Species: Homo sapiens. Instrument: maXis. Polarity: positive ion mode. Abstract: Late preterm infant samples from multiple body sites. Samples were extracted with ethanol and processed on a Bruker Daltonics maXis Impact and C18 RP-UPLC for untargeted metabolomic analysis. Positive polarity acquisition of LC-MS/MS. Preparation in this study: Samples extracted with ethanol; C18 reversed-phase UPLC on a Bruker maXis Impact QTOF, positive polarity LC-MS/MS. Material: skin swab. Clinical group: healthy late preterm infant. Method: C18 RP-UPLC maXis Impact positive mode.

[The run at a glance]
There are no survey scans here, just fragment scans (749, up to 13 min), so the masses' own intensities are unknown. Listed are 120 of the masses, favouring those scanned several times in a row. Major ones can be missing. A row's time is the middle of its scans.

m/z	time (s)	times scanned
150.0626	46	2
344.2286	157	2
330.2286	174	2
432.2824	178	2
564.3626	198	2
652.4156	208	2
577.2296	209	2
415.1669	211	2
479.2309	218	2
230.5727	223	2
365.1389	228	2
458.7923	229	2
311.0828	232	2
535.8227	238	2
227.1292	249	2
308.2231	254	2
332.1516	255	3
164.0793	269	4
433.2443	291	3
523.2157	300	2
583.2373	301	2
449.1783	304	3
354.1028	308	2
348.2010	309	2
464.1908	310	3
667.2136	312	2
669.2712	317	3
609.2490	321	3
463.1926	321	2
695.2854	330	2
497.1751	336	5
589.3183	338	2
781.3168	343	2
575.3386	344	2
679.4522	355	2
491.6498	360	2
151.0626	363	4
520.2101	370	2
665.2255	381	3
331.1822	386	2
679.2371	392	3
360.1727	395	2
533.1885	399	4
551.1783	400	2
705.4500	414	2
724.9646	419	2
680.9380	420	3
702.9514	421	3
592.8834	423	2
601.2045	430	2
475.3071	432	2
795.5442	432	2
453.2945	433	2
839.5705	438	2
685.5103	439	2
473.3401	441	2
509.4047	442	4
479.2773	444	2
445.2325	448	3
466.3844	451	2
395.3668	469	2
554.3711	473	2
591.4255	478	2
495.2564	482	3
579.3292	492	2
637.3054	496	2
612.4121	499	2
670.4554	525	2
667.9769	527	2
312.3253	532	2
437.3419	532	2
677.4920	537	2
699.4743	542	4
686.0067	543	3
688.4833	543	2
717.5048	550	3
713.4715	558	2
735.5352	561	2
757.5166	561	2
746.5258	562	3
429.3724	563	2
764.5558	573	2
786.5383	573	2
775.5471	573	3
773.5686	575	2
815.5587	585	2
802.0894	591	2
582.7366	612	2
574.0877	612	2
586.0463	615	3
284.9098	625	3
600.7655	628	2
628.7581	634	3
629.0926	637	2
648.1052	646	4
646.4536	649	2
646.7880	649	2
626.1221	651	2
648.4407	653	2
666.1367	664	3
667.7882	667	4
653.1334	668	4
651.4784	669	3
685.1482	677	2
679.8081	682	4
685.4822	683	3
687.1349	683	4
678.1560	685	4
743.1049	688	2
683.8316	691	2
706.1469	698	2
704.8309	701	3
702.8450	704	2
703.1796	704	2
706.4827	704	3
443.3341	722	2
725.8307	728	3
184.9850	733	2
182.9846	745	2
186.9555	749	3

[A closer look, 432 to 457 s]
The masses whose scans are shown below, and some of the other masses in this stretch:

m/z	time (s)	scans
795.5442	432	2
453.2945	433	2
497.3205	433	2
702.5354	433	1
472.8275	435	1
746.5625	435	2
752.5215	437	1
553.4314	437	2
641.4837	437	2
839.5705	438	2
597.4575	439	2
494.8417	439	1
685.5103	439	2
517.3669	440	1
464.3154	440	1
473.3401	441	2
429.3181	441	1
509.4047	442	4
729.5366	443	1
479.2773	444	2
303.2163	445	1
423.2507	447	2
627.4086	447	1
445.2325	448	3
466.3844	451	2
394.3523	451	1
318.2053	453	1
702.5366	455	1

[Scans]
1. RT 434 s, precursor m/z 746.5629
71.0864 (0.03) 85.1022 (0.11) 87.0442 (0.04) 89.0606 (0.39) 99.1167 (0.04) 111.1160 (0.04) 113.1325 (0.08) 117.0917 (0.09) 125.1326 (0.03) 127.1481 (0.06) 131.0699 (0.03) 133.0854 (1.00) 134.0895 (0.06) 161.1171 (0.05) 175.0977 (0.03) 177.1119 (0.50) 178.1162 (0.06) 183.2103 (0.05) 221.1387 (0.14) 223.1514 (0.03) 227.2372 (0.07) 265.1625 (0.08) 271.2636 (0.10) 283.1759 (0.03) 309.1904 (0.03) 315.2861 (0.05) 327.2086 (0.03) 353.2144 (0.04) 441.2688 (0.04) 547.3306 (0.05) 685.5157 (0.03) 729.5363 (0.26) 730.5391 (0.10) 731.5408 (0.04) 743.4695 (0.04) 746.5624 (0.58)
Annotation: Ion formula probably C37H80NO13+. This scan alone may not settle the call. Confidence 0.56.
Chance of each structure for C37H76O13 [M+NH4]+:
- CCCCCCCCCCCCCOCCOCCOCCOCCOCCOCCOCCOCCOCCOCCOCCOCCO, p=0.24
- something else, p=0.76
Peak formulas, by exact mass:
- m/z 85.1022 C6H13+
- m/z 87.0442 C4H7O2+
- m/z 89.0606 C4H9O2+
- m/z 99.1167 C7H15+
- m/z 113.1325 C8H17+
- m/z 117.0917 C6H13O2+
- m/z 127.1481 C9H19+
- m/z 133.0854 C6H13O3+
- m/z 161.1171 C8H17O3+
- m/z 177.1119 C8H17O4+
- m/z 183.2103 C13H27+
- m/z 221.1387 C10H21O5+
- m/z 227.2372 C15H31O+
- m/z 265.1625 C12H25O6+
- m/z 271.2636 C17H35O2+
- m/z 547.3306 C24H51O13+
- m/z 729.5363 C37H77O13+ loss of NH3
- m/z 746.5624 precursor

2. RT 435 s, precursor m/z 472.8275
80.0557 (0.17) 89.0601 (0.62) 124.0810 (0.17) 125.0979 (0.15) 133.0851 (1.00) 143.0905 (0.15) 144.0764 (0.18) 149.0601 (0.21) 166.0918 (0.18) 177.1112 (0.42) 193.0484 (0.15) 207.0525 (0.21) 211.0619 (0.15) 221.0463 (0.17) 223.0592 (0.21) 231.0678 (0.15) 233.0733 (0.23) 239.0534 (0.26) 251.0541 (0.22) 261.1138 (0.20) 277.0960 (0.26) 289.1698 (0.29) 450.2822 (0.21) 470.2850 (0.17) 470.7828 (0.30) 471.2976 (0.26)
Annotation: Low-mass fragments fit 125.0979 C8H13O+, 89.0601 C4H9O2+. Possible markers: 89.0601 (polyethylene glycol unit).

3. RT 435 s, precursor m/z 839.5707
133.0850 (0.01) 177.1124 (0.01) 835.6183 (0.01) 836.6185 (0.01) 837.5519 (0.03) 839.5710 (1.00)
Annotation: Ion formula probably C41H84NaO15+. This scan alone may not settle the call.

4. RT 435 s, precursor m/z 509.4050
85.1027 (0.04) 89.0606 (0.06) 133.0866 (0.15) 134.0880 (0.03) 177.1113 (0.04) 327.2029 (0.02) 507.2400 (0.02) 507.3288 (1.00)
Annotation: The ion is C27H57O8+. This scan alone may not settle the call. Much of the strong signal is not assigned to this ion.

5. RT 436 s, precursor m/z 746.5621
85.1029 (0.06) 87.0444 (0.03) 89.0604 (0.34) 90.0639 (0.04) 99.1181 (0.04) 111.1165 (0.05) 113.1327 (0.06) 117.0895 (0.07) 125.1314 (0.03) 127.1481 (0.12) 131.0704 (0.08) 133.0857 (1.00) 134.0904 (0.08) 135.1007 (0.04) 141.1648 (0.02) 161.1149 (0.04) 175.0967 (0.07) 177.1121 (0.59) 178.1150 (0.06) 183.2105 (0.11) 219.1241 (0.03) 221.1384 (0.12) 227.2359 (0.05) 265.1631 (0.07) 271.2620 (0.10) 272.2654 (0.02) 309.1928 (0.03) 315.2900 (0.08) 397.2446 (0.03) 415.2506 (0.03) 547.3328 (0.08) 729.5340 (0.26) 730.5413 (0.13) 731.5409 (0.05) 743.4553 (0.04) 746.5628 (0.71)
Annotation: Likely formula C37H76O13 ([M+NH4]+, ion C37H80NO13+). Confidence 0.95. Likely class: Organooxygen compounds.
Chance of each structure for C37H76O13 [M+NH4]+:
- CCCCCCCCCCCCCOCCOCCOCCOCCOCCOCCOCCOCCOCCOCCOCCOCCO, p=0.34
- CC(C)CCCCCCCCCCOCCOCCOCCOCCOCCOCCOCCOCCOCCOCCOCCOCCO, p=0.06
- something else, p=0.60
Peak formulas, by exact mass:
- m/z 85.1029 C6H13+
- m/z 89.0604 C4H9O2+
- m/z 111.1165 C8H15+
- m/z 113.1327 C8H17+
- m/z 117.0895 C6H13O2+
- m/z 127.1481 C9H19+
- m/z 131.0704 C6H11O3+
- m/z 133.0857 C6H13O3+
- m/z 175.0967 C8H15O4+
- m/z 177.1121 C8H17O4+
- m/z 183.2105 C13H27+
- m/z 221.1384 C10H21O5+
- m/z 227.2359 C15H31O+
- m/z 265.1631 C12H25O6+
- m/z 271.2620 C17H35O2+
- m/z 315.2900 C19H39O3+
- m/z 547.3328 C24H51O13+
- m/z 729.5340 C37H77O13+ loss of NH3
- m/z 746.5628 precursor

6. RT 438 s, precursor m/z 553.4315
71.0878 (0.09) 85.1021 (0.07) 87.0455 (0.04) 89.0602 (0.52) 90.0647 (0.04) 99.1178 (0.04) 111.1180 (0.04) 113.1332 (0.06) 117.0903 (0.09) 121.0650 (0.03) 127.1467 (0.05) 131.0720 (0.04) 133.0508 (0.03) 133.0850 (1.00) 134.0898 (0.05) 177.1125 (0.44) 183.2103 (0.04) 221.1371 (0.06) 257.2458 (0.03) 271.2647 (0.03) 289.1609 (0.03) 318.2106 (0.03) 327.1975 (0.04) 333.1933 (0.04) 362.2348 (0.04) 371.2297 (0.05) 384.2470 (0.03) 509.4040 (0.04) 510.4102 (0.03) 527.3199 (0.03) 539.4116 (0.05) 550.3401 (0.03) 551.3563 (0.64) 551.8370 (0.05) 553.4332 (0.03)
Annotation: Likely formula C29H60O9 ([M+H]+, ion C29H61O9+). Confidence 0.94. Likely class: Organooxygen compounds.
Chance of each structure for C29H60O9 [M+H]+:
- CCCCCCCCCCCCCOCCOCCOCCOCCOCCOCCOCCOCCO, p=0.24
- something else, p=0.76
Peak formulas, by exact mass:
- m/z 85.1021 C6H13+
- m/z 89.0602 C4H9O2+
- m/z 113.1332 C8H17+
- m/z 117.0903 C6H13O2+
- m/z 127.1467 C9H19+
- m/z 133.0850 C6H13O3+
- m/z 177.1125 C8H17O4+
- m/z 183.2103 C13H27+
- m/z 221.1371 C10H21O5+
- m/z 371.2297 C16H35O9+
- m/z 509.4040 C27H57O8+ loss of C2H4O
- m/z 539.4116 C28H59O9+ loss of CH2
- m/z 553.4332 precursor

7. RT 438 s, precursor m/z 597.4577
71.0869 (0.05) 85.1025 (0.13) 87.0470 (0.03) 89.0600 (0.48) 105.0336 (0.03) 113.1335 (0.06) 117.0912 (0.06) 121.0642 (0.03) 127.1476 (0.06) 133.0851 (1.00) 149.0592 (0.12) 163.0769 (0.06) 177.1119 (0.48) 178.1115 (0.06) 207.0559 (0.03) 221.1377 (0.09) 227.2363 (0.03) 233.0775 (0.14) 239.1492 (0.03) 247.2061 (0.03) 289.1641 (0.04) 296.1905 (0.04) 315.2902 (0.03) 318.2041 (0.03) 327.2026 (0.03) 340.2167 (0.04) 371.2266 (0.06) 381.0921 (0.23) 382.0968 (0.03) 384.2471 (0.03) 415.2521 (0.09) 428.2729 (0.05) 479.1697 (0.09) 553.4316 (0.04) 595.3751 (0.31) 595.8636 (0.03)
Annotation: Likely formula C31H64O10 ([M+H]+, ion C31H65O10+). Confidence 0.92. Likely class: Organooxygen compounds. This scan alone may not settle the call.
Chance of each structure for C31H64O10 [M+H]+:
- CCCCCCCCCCCCCOCCOCCOCCOCCOCCOCCOCCOCCOCCO, p=0.23
- CC(C)CCCCCCCCCCOCCOCCOCCOCCOCCOCCOCCOCCOCCO, p=0.04
- CCCCCCCCCCC(C)COCCOCCOCCOCCOCCOCCOCCOCCOCCO, p=0.03
- something else, p=0.70
Peak formulas, by exact mass:
- m/z 71.0869 C5H11+
- m/z 85.1025 C6H13+
- m/z 89.0600 C4H9O2+
- m/z 113.1335 C8H17+
- m/z 117.0912 C6H13O2+
- m/z 127.1476 C9H19+
- m/z 133.0851 C6H13O3+
- m/z 149.0592 C9H9O2+
- m/z 163.0769 C10H11O2+
- m/z 177.1119 C8H17O4+
- m/z 221.1377 C10H21O5+
- m/z 371.2266 C16H35O9+
- m/z 415.2521 C18H39O10+

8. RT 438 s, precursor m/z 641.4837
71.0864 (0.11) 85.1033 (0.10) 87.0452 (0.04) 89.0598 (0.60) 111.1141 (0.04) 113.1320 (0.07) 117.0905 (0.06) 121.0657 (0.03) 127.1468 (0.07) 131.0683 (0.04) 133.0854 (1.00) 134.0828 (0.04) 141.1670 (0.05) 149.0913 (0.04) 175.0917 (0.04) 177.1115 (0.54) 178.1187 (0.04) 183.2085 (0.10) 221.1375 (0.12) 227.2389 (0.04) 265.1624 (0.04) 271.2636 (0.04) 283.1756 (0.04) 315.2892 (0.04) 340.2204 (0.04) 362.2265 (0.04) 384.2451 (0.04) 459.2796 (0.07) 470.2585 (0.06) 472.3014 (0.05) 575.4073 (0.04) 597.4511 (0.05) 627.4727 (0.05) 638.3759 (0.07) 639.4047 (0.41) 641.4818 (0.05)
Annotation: Likely formula C33H68O11 ([M+H]+, ion C33H69O11+). Confidence 0.86. Likely class: Organooxygen compounds. This scan alone may not settle the call.
Chance of each structure for C33H68O11 [M+H]+:
- C13-Alcohol-10-ethoxylate, CCCCCCCCCCCCCOCCOCCOCCOCCOCCOCCOCCOCCOCCOCCO, p=0.27
- something else, p=0.73
Peak formulas, by exact mass:
- m/z 71.0864 C5H11+
- m/z 87.0452 C4H7O2+
- m/z 89.0598 C4H9O2+
- m/z 113.1320 C8H17+
- m/z 117.0905 C6H13O2+
- m/z 127.1468 C9H19+
- m/z 133.0854 C6H13O3+
- m/z 177.1115 C8H17O4+
- m/z 221.1375 C10H21O5+
- m/z 271.2636 C17H35O2+
- m/z 459.2796 C20H43O11+
- m/z 627.4727 C32H67O11+ loss of CH2
- m/z 641.4818 precursor

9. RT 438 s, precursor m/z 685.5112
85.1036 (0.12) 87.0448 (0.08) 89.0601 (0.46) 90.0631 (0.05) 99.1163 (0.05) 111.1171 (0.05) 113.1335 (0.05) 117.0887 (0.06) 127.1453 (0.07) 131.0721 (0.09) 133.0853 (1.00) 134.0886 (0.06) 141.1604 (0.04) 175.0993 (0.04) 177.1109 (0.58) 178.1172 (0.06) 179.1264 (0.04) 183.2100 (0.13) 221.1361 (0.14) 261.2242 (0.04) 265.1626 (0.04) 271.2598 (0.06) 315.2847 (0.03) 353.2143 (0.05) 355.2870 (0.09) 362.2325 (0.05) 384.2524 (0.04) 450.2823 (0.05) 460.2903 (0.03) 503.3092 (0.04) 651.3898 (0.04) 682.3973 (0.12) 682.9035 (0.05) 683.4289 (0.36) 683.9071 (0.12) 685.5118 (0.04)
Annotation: Likely formula C35H72O12 ([M+H]+, ion C35H73O12+). Confidence 0.88. Likely class: Organooxygen compounds.
Chance of each structure for C35H72O12 [M+H]+:
- CCCCCCCCCCCCCOCCOCCOCCOCCOCCOCCOCCOCCOCCOCCOCCO, p=0.42
- CC(C)CCCCCCCCCCOCCOCCOCCOCCOCCOCCOCCOCCOCCOCCOCCO, p=0.05
- something else, p=0.53
Peak formulas, by exact mass:
- m/z 87.0448 C4H7O2+
- m/z 89.0601 C4H9O2+
- m/z 99.1163 C7H15+
- m/z 111.1171 C8H15+
- m/z 113.1335 C8H17+
- m/z 131.0721 C6H11O3+
- m/z 133.0853 C6H13O3+
- m/z 177.1109 C8H17O4+
- m/z 179.1264 C8H19O4+
- m/z 183.2100 C13H27+
- m/z 355.2870 C21H39O4+
- m/z 685.5118 precursor

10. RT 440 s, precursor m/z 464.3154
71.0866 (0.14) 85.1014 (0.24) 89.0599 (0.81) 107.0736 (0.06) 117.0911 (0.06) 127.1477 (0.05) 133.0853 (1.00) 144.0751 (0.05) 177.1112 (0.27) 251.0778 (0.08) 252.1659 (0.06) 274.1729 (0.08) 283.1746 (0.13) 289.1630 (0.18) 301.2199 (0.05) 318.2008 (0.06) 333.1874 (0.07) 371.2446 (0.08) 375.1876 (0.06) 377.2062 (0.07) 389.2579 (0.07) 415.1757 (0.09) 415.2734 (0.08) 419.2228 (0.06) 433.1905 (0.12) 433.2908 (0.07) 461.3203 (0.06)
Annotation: Low-mass fragments fit 127.1477 C9H19+, 89.0599 C4H9O2+, 85.1014 C6H13+, 71.0866 C5H11+. Possible markers: 89.0599 (polyethylene glycol unit).

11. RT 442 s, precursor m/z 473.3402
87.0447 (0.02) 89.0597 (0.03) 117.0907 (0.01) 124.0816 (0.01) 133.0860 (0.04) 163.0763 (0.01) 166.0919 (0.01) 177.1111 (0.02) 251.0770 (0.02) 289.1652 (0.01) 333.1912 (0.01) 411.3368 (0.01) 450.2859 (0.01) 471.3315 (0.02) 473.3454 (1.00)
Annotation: Likely formula C24H50O7 ([M+Na]+, ion C24H50NaO7+). This scan alone may not settle the call. Confidence 0.74.
Chance of each structure for C24H50O7 [M+Na]+:
- Hexaethylene glycol monododecyl ether, CCCCCCCCCCCCOCCOCCOCCOCCOCCOCCO, p=0.33
- something else, p=0.67
Peak formulas, by exact mass:
- m/z 87.0447 C4H7O2+
- m/z 117.0907 C6H13O2+
- m/z 163.0763 C10H11O2+
- m/z 289.1652 C12H26NaO6+
- m/z 333.1912 C14H30NaO7+
- m/z 473.3454 precursor

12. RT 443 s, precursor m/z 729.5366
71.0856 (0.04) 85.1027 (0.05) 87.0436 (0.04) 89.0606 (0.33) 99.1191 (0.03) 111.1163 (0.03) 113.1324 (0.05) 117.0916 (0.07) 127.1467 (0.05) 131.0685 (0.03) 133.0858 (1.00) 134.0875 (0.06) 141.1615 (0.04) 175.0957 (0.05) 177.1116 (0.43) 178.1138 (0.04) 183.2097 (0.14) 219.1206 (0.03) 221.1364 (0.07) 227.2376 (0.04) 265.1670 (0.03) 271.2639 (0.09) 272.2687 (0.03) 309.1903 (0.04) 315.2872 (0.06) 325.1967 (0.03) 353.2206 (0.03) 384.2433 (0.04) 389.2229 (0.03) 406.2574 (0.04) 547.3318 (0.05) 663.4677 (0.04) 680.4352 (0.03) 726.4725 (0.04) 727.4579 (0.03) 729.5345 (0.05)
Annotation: Tentatively CCCCCCCCCCCCCOCCOCCOCCOCCOCCOCCOCCOCCOCCOCCOCCOCCO or a related isomer (C37H76O13, [M+H]+). Confidence 0.51. Likely class: Organooxygen compounds.
Chance of each structure for C37H76O13 [M+H]+:
- CCCCCCCCCCCCCOCCOCCOCCOCCOCCOCCOCCOCCOCCOCCOCCOCCO, p=0.36
- CC(C)CCCCCCCCCCOCCOCCOCCOCCOCCOCCOCCOCCOCCOCCOCCOCCO, p=0.06
- CCCCCCC(CCCCC)COCCOCCOCCOCCOCCOCCOCCOCCOCCOCCOCCOCCO, p=0.05
- CCCCCCCC(CCCCC)OCCOCCOCCOCCOCCOCCOCCOCCOCCOCCOCCOCCO, p=0.04
- something else, p=0.49
Peak formulas, by exact mass:
- m/z 71.0856 C5H11+
- m/z 85.1027 C6H13+
- m/z 89.0606 C4H9O2+
- m/z 113.1324 C8H17+
- m/z 117.0916 C6H13O2+
- m/z 127.1467 C9H19+
- m/z 133.0858 C6H13O3+
- m/z 175.0957 C8H15O4+
- m/z 177.1116 C8H17O4+
- m/z 183.2097 C13H27+
- m/z 221.1364 C10H21O5+
- m/z 227.2376 C15H31O+
- m/z 271.2639 C17H35O2+
- m/z 309.1903 C14H29O7+
- m/z 315.2872 C19H39O3+
- m/z 547.3318 C24H51O13+
- m/z 729.5345 precursor

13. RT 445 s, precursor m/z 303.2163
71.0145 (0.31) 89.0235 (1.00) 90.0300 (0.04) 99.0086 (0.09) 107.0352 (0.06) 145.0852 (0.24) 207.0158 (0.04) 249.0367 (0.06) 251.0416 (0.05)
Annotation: Tentatively dibutyl 2-butoxybutanedioate, CCCCOC(=O)CC(OCCCC)C(=O)OCCCC (C16H30O5, [M+H]+). Confidence 0.58.
Chance of each structure for C16H30O5 [M+H]+:
- dibutyl 2-butoxybutanedioate, CCCCOC(=O)CC(OCCCC)C(=O)OCCCC, p=0.58
- bis(2-methylpropyl) 2-(2-methylpropoxy)butanedioate, CC(C)COC(=O)CC(OCC(C)C)C(=O)OCC(C)C, p=0.09
- something else, p=0.33
Peak formulas, by exact mass:
- m/z 71.0145 C3H3O2+
- m/z 89.0235 C3H5O3+
- m/z 99.0086 C4H3O3+
- m/z 107.0352 C3H7O4+
- m/z 145.0852 C7H13O3+

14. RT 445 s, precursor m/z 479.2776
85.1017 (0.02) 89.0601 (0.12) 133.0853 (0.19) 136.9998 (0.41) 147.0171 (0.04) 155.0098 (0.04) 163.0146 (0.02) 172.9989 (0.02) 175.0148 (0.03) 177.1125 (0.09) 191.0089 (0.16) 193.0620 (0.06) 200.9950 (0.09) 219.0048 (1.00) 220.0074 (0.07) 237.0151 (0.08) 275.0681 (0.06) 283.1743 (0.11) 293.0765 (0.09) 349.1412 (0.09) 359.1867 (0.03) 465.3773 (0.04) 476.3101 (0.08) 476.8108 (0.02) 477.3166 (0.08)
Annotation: Low-mass fragments fit 89.0601 C4H9O2+. Candidate ion formulas, none certain: C23H44O8P+ 0.46.

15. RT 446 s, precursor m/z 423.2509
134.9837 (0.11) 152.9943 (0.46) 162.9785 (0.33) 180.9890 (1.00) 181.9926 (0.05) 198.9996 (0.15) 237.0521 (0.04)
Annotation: Tentatively dibutyl 2-dibutoxyphosphorylbutanedioate, CCCCOC(=O)CC(C(=O)OCCCC)P(=O)(OCCCC)OCCCC (C20H39O7P, [M+H]+). This scan alone may not settle the call. Confidence 0.58.
Chance of each structure for C20H39O7P [M+H]+:
- dibutyl 2-dibutoxyphosphorylbutanedioate, CCCCOC(=O)CC(C(=O)OCCCC)P(=O)(OCCCC)OCCCC, p=0.58
- something else, p=0.42
Peak formulas, by exact mass:
- m/z 134.9837 C3H4O4P+
- m/z 152.9943 C3H6O5P+
- m/z 162.9785 C4H4O5P+
- m/z 180.9890 C4H6O6P+
- m/z 198.9996 C4H8O7P+
- m/z 237.0521 C8H14O6P+

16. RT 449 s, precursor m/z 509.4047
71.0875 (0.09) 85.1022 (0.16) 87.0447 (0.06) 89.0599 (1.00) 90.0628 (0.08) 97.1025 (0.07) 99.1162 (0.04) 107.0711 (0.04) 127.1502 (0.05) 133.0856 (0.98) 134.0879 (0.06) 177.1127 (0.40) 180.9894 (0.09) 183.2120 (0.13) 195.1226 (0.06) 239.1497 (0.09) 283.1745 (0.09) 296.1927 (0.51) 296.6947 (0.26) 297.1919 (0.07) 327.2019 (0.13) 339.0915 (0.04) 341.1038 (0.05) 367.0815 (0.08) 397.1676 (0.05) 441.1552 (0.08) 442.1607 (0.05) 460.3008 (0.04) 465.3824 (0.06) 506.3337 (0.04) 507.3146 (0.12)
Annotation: Likely formula C27H56O8 ([M+H]+, ion C27H57O8+). Confidence 0.91. Likely class: Organooxygen compounds.
Chance of each structure for C27H56O8 [M+H]+:
- CCCCCCCCCCCCCOCCOCCOCCOCCOCCOCCOCCO, p=0.14
- CC(C)CCCCCCCCCCOCCOCCOCCOCCOCCOCCOCCO, p=0.08
- something else, p=0.78
Peak formulas, by exact mass:
- m/z 71.0875 C5H11+
- m/z 85.1022 C6H13+
- m/z 87.0447 C4H7O2+
- m/z 97.1025 C7H13+
- m/z 127.1502 C9H19+
- m/z 183.2120 C13H27+
- m/z 195.1226 C8H19O5+
- m/z 239.1497 C10H23O6+
- m/z 283.1745 C12H27O7+
- m/z 297.1919 C13H29O7+
- m/z 327.2019 C14H31O8+
- m/z 465.3824 C25H53O7+ loss of C2H4O

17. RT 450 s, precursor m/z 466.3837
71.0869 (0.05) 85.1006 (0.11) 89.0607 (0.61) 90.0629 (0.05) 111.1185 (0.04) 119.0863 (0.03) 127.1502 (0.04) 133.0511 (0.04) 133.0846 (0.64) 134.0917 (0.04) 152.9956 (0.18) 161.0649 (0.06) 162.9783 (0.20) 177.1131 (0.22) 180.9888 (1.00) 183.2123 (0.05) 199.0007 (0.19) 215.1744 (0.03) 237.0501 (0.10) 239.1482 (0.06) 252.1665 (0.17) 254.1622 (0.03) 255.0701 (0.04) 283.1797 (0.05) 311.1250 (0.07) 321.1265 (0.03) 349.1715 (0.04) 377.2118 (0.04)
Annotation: Low-mass fragments fit 89.0607 C4H9O2+, 85.1006 C6H13+, 71.0869 C5H11+. Possible markers: 89.0607 (polyethylene glycol unit).

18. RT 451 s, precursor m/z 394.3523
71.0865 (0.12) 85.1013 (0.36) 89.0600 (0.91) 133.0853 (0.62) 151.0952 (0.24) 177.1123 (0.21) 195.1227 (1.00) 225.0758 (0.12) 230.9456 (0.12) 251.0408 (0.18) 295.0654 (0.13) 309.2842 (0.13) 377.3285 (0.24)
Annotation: Likely formula C21H44O5 ([M+NH4]+, ion C21H48NO5+). Confidence 0.91. Likely class: Organooxygen compounds. This scan alone may not settle the call.
Chance of each structure for C21H44O5 [M+NH4]+:
- 2-[2-[2-(2-tridecoxyethoxy)ethoxy]ethoxy]ethanol, CCCCCCCCCCCCCOCCOCCOCCOCCO, p=0.12
- 2-[2-[2-(2-tridecan-7-yloxyethoxy)ethoxy]ethoxy]ethanol, CCCCCCC(CCCCCC)OCCOCCOCCOCCO, p=0.06
- CCCCCCCCCCCC(C)OCCOCCOCCOCCO (in silico), p=0.04
- something else, p=0.78
Peak formulas, by exact mass:
- m/z 71.0865 C5H11+
- m/z 85.1013 C6H13+
- m/z 151.0952 C6H15O4+
- m/z 195.1227 C8H19O5+
- m/z 377.3285 C21H45O5+ loss of NH3

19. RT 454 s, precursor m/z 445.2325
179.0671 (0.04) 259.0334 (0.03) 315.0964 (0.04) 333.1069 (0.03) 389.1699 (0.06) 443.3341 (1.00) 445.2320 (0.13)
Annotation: Appears at about the same time as scan 15, and together they fit one molecule, C20H39O7P, as [M+H]+ there and [M+Na]+ here. The ion is then C20H39NaO7P+.

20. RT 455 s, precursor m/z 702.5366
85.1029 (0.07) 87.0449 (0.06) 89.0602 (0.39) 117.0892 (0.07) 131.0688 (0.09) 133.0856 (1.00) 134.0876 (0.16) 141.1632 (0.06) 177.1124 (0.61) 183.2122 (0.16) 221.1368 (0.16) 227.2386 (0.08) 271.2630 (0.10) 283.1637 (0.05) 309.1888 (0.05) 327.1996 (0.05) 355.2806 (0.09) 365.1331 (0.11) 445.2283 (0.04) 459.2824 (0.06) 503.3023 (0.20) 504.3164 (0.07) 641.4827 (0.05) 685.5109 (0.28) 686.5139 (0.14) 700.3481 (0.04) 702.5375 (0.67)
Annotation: Tentatively CCCCCCCCCCCCCOCCOCCOCCOCCOCCOCCOCCOCCOCCOCCOCCO or a related isomer (C35H72O12, [M+NH4]+). Confidence 0.51. Likely class: Organooxygen compounds.
Chance of each structure for C35H72O12 [M+NH4]+:
- CCCCCCCCCCCCCOCCOCCOCCOCCOCCOCCOCCOCCOCCOCCOCCO, p=0.41
- CC(C)CCCCCCCCCCOCCOCCOCCOCCOCCOCCOCCOCCOCCOCCOCCO, p=0.07
- something else, p=0.52
Peak formulas, by exact mass:
- m/z 85.1029 C6H13+
- m/z 87.0449 C4H7O2+
- m/z 89.0602 C4H9O2+
- m/z 131.0688 C6H11O3+
- m/z 133.0856 C6H13O3+
- m/z 141.1632 C10H21+
- m/z 177.1124 C8H17O4+
- m/z 183.2122 C13H27+
- m/z 221.1368 C10H21O5+
- m/z 227.2386 C15H31O+
- m/z 271.2630 C17H35O2+
- m/z 459.2824 C20H43O11+
- m/z 503.3023 C22H47O12+
- m/z 641.4827 C33H69O11+ loss of C2H7NO
- m/z 685.5109 C35H73O12+ loss of NH3
- m/z 702.5375 precursor

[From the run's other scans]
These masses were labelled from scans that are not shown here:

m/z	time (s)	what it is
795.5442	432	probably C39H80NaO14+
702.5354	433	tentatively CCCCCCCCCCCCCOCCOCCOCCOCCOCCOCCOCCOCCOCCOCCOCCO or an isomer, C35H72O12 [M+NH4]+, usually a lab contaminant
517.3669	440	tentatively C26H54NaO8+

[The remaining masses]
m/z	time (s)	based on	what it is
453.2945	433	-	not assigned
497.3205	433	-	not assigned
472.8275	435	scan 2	not assigned
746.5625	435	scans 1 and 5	probably C37H76O13 [M+NH4]+
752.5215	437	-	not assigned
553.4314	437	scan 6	probably C29H60O9 [M+H]+, in a PEG-type series, so probably a contaminant
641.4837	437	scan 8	probably C33H68O11 [M+H]+, in a PEG-type series, so probably a contaminant
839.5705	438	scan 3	tentatively C41H84NaO15+
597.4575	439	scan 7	probably C31H64O10 [M+H]+, in a PEG-type series, so probably a contaminant
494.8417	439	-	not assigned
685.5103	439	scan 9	probably C35H72O12 [M+H]+, in a PEG-type series, so probably a contaminant
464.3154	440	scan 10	not assigned
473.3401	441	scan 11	probably C24H50O7 [M+Na]+
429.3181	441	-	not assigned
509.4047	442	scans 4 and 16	probably C27H56O8 [M+H]+, in a PEG-type series, so probably a contaminant
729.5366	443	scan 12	tentatively CCCCCCCCCCCCCOCCOCCOCCOCCOCCOCCOCCOCCOCCOCCOCCOCCO or an isomer, C37H76O13 [M+H]+, usually a lab contaminant
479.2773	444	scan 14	not assigned
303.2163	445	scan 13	tentatively dibutyl 2-butoxybutanedioate, C16H30O5 [M+H]+, usually a lab contaminant
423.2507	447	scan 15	tentatively dibutyl 2-dibutoxyphosphorylbutanedioate, C20H39O7P [M+H]+, usually a lab contaminant
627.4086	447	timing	probably [2M+Na]+ of the molecule that gives 303.2163 (tentatively dibutyl 2-butoxybutanedioate), usually a lab contaminant
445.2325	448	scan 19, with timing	probably [M+Na]+ of the molecule that gives 423.2507 (tentatively dibutyl 2-dibutoxyphosphorylbutanedioate), usually a lab contaminant
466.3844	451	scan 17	not assigned
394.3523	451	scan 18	probably C21H44O5 [M+NH4]+
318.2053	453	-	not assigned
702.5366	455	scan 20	tentatively CCCCCCCCCCCCCOCCOCCOCCOCCOCCOCCOCCOCCOCCOCCOCCO or an isomer, C35H72O12 [M+NH4]+, usually a lab contaminant

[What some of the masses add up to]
- At 445 s, 2 masses probably come from one molecule, tentatively dibutyl 2-butoxybutanedioate (C16H30O5), usually a lab contaminant: 303.2163 [M+H]+ and 627.4086 [2M+Na]+.
- At 447 s, 2 masses probably come from one molecule, tentatively dibutyl 2-dibutoxyphosphorylbutanedioate (C20H39O7P), usually a lab contaminant: 423.2507 [M+H]+ and 445.2325 [M+Na]+.